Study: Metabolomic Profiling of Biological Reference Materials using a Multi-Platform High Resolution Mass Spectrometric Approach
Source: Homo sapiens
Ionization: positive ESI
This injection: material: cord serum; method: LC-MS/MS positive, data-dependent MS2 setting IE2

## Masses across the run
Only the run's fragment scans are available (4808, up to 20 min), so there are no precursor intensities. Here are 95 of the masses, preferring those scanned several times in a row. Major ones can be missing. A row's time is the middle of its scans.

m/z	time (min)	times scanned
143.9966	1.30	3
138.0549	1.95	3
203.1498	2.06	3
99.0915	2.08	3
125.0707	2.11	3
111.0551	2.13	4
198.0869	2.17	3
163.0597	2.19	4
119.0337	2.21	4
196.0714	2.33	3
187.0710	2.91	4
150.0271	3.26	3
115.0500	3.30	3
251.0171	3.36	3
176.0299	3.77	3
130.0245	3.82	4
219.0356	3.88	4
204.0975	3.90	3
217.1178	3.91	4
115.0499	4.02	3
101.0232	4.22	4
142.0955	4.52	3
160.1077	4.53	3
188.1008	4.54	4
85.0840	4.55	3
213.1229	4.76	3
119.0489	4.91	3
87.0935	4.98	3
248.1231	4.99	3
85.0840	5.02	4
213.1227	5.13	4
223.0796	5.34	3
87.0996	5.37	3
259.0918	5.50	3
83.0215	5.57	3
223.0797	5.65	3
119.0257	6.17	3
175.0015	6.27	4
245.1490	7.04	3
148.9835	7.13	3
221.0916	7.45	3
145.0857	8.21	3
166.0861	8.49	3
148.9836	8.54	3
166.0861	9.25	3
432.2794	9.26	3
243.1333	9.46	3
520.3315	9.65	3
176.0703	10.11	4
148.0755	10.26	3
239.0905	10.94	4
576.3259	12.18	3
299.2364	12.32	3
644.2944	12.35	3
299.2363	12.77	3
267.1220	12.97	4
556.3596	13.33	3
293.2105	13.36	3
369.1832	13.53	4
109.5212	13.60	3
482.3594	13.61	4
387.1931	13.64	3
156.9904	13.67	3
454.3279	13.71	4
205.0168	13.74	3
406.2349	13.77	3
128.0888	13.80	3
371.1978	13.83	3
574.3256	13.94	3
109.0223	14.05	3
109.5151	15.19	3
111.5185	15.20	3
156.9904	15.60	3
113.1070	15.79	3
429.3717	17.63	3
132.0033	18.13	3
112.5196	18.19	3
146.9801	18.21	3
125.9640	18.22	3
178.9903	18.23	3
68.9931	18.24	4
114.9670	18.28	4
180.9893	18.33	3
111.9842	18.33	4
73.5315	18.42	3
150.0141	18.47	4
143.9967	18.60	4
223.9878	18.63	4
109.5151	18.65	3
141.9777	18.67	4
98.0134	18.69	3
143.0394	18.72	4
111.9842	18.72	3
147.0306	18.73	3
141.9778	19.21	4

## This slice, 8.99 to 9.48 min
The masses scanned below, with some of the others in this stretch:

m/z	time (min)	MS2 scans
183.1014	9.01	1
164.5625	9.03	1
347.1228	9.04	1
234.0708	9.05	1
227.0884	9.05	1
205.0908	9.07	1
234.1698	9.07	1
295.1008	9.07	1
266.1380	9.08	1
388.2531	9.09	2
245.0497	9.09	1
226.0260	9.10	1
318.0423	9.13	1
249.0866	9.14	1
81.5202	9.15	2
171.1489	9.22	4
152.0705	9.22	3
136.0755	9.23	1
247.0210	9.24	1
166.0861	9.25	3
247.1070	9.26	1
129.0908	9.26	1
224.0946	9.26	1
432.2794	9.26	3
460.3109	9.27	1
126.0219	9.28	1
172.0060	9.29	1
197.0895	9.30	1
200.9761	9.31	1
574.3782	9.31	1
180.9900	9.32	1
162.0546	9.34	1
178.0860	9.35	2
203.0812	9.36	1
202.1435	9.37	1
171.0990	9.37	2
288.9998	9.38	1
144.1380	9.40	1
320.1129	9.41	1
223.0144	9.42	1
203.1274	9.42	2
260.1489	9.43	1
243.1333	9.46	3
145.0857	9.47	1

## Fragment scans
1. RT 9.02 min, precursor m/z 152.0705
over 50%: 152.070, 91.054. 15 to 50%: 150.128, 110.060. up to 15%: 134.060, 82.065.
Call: Composition C8H10NO2+; not identified further.
Annotated peaks:
- 82.065 = C5H8N+ (C3H2O2 lost)
- 91.054 = C7H7+ (CH3NO2 lost)
- 110.060 = C6H8NO+ (C2H2O lost)
- 134.060 = C8H8NO+ (H2O lost)
- 152.070 = precursor

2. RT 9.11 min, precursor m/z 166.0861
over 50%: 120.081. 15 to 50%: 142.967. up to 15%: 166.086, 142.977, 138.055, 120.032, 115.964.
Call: Likely formula C9H11NO2 ([M+H]+, ion C9H12NO2+).
Annotated peaks:
- 120.081 = C8H10N+ (CH2O2 lost)
- 138.055 = C7H8NO2+ (C2H4 lost)
- 166.086 = precursor
Candidates for C9H11NO2 [M+H]+, with the chance of each:
- 0.40 Phenylalanine, NC(Cc1ccccc1)C(=O)O
- 0.60 something else

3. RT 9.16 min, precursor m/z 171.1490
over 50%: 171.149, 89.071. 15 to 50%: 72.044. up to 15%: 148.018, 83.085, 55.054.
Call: Likely formula C9H18N2O ([M+H]+, ion C9H19N2O+).
Annotated peaks:
- 55.054 = C4H7+
- 72.044 = C3H6NO+ (C6H13N lost)
- 83.085 = C6H11+ (C3H8N2O lost)
- 89.071 = C3H9N2O+ (C6H10 lost)
- 171.149 = precursor
Candidates for C9H18N2O [M+H]+, with the chance of each:
- 0.38 3-Cyclohexyl-1,1-dimethylurea, CN(C)C(=O)NC1CCCCC1
- 0.62 something else

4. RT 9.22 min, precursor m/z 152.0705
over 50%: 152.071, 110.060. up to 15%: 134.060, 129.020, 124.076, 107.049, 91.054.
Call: Composition C8H10NO2+; not identified further.
Annotated peaks:
- 91.054 = C7H7+ (CH3NO2 lost)
- 107.049 = C7H7O+ (CH3NO lost)
- 110.060 = C6H8NO+ (C2H2O lost)
- 124.076 = C7H10NO+ (CO lost)
- 134.060 = C8H8NO+ (H2O lost)
- 152.071 = precursor

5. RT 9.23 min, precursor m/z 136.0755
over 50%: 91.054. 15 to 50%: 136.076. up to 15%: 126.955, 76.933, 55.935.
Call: Composition C8H10NO+; not identified further.
Annotated peaks:
- 91.054 = C7H7+ (CH3NO lost)
- 136.076 = precursor

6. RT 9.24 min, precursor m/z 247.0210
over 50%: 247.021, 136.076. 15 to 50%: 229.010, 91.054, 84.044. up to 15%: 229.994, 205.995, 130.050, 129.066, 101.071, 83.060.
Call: Losses from the precursor: NH3 to 229.994, H2O to 229.010. Low-mass fragments fit 91.054 C7H7+, 84.044 C4H6NO+, 83.060 C4H7N2+. Commonly read as 91.054 (benzyl or tropylium), 84.044 (glutamate or glutamine fragment), though other structures fit. Ranked ion formulas (unconfirmed): C8H11N2O3S2+, score 0.40. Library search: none.

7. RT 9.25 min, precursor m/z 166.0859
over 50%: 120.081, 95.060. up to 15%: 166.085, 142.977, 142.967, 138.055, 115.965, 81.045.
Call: Likely formula C9H11NO2 ([M+H]+, ion C9H12NO2+).
Annotated peaks:
- 120.081 = C8H10N+ (CH2O2 lost)
- 138.055 = C7H8NO2+ (C2H4 lost)
- 166.085 = precursor

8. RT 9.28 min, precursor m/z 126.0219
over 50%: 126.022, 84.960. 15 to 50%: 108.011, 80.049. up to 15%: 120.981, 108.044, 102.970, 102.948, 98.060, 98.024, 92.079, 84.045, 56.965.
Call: Composition C2H8NO3S+; not identified further. May be an in-source fragment.

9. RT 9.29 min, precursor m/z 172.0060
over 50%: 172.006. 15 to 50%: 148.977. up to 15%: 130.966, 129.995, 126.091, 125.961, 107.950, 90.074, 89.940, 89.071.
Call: Losses from the precursor: C2H2O to 129.995. Formula: undetermined. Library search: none.

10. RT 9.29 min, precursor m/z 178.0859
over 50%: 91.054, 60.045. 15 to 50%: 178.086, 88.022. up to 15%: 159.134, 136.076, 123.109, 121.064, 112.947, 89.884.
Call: Composition C10H12NO2+; not identified further. Likely class: Benzene and substituted derivatives.
Annotated peaks:
- 60.045 = C2H6NO+
- 91.054 = C7H7+ (C3H5NO2 lost)
- 121.064 = C8H9O+ (C2H3NO lost)
- 136.076 = C8H10NO+ (C2H2O lost)
- 178.086 = precursor
Candidates for C10H11NO2 [M+H]+, with the chance of each:
- 0.08 benzylpenilloaldehyde, O=CCNC(=O)Cc1ccccc1
- 0.04 N-formyl-N-methyl-2-phenylacetamide, CN(C=O)C(=O)Cc1ccccc1
- 0.88 something else

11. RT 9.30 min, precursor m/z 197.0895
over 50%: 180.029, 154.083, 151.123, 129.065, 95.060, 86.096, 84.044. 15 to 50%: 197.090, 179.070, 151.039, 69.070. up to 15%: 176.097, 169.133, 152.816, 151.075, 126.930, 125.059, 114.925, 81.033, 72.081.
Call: Likely formula C7H14N2O3 ([M+Na]+, ion C7H14N2NaO3+). Likely class: Carboxylic acids and derivatives. Another ion of the same compound would help confirm this.
Annotated peaks:
- 69.070 = C5H9+
- 72.081 = C4H10N+
- 81.033 = C5H5O+
- 84.044 = C4H6NO+
- 86.096 = C5H12N+
- 95.060 = C5H7N2+
- 125.059 = C7H9O2+
- 129.065 = C5H9N2O2+ (C2H5NaO lost)
- 154.083 = C6H13NNaO2+ (HNCO lost)
- 197.090 = precursor

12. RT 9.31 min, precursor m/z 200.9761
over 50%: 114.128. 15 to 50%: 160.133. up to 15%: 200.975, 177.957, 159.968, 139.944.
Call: Formula: undetermined. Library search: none.

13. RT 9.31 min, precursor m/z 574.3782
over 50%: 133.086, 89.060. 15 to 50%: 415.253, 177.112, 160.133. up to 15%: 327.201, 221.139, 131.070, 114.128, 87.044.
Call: Composition C26H56NO12+; not identified further.
Annotated peaks:
- 87.044 = C4H7O2+
- 89.060 = C4H9O2+
- 131.070 = C6H11O3+
- 133.086 = C6H13O3+
- 160.133 = C8H18NO2+
- 177.112 = C8H17O4+
- 327.201 = C14H31O8+
- 415.253 = C18H39O10+

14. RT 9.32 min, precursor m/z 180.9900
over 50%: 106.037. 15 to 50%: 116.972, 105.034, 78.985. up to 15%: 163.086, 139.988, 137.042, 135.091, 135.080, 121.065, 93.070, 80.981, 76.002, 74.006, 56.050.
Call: Formula: undetermined. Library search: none.

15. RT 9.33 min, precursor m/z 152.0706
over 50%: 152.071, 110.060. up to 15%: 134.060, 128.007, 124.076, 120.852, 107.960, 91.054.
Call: Composition C8H10NO2+; not identified further.
Annotated peaks:
- 91.054 = C7H7+ (CH3NO2 lost)
- 110.060 = C6H8NO+ (C2H2O lost)
- 124.076 = C7H10NO+ (CO lost)
- 134.060 = C8H8NO+ (H2O lost)
- 152.071 = precursor

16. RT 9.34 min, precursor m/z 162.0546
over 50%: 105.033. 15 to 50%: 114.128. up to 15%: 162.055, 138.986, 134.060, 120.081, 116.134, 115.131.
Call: Likely formula C9H7NO2 ([M+H]+, ion C9H8NO2+).
Annotated peaks:
- 105.033 = C7H5O+ (C2H3NO lost)
- 134.060 = C8H8NO+ (CO lost)
- 162.055 = precursor
Candidates, with the chance of each:
- 0.20 1,5-dihydroisoquinoline-4,6-dione, O=C1C=CC2=C(C1)C(=O)C=NC2 as [M+H]+
- 0.14 2-phenyloxazol-5(4H)-one, O=C1CN=C(c2ccccc2)O1 as [M+H]+
- 0.14 Hippuric acid, O=C(O)CNC(=O)c1ccccc1 as [M+H-H2O]+
- 0.04 C=C1Oc2ccccc2NC1=O as [M+H]+ (in silico)
- 0.48 something else

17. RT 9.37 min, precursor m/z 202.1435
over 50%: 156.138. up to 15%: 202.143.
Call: Likely formula C10H19NO3 ([M+H]+, ion C10H20NO3+). Likely class: Carboxylic acids and derivatives.
Annotated peaks:
- 156.138 = C9H18NO+ (CH2O2 lost)
- 202.143 = precursor

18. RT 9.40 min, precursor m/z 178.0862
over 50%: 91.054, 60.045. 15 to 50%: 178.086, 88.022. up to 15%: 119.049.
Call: Composition C10H12NO2+; not identified further. Likely class: Benzene and substituted derivatives.
Annotated peaks:
- 60.045 = C2H6NO+
- 91.054 = C7H7+ (C3H5NO2 lost)
- 119.049 = C8H7O+ (C2H5NO lost)
- 178.086 = precursor
Candidates for C10H11NO2 [M+H]+, with the chance of each:
- 0.08 benzylpenilloaldehyde, O=CCNC(=O)Cc1ccccc1
- 0.04 N-formyl-N-methyl-2-phenylacetamide, CN(C=O)C(=O)Cc1ccccc1
- 0.88 something else

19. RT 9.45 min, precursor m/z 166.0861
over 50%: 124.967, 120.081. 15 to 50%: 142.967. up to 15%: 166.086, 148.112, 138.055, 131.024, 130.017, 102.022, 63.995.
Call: Composition C9H12NO2+; not identified further.
Annotated peaks:
- 120.081 = C8H10N+ (CH2O2 lost)
- 138.055 = C7H8NO2+ (C2H4 lost)
- 166.086 = precursor
Candidates for C9H8O2 [M+NH4]+, with the chance of each:
- 0.21 Cinnamic acid, O=C(O)C=Cc1ccccc1
- 0.79 something else

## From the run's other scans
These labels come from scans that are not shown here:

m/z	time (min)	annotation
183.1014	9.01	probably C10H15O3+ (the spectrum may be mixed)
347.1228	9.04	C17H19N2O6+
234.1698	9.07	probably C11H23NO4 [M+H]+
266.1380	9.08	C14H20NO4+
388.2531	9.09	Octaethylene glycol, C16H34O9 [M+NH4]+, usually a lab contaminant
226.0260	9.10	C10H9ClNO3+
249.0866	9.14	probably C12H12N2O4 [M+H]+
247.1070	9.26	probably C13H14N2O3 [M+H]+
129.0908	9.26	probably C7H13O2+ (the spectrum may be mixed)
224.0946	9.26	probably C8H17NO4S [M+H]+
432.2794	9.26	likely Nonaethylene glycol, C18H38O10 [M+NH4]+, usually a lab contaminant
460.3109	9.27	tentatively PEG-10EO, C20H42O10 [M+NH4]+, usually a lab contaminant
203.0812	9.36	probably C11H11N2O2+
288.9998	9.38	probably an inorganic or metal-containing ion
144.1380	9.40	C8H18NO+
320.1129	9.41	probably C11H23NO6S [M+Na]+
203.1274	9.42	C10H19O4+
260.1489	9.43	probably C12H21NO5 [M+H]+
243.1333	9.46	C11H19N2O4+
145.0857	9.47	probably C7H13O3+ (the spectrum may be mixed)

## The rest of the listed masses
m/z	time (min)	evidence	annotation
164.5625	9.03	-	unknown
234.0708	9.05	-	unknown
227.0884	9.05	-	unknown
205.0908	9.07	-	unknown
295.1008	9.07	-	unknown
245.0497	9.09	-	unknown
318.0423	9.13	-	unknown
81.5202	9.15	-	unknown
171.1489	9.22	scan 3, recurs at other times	probably C9H18N2O [M+H]+ (perhaps background, or a peak's tail)
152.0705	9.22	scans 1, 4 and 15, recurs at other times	C8H10NO2+ (perhaps background, or a peak's tail)
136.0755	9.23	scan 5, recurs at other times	C8H10NO+ (perhaps background, or a peak's tail)
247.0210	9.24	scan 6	unknown
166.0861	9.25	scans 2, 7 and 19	probably C9H11NO2 [M+H]+
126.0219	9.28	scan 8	probably C2H8NO3S+
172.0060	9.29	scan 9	unknown
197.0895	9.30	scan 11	probably C7H14N2O3 [M+Na]+
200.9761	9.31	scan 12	unknown
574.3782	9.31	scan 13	C26H56NO12+
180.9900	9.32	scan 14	unknown
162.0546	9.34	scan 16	probably C9H7NO2 [M+H]+
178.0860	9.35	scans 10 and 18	C10H12NO2+
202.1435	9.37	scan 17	probably C10H19NO3 [M+H]+
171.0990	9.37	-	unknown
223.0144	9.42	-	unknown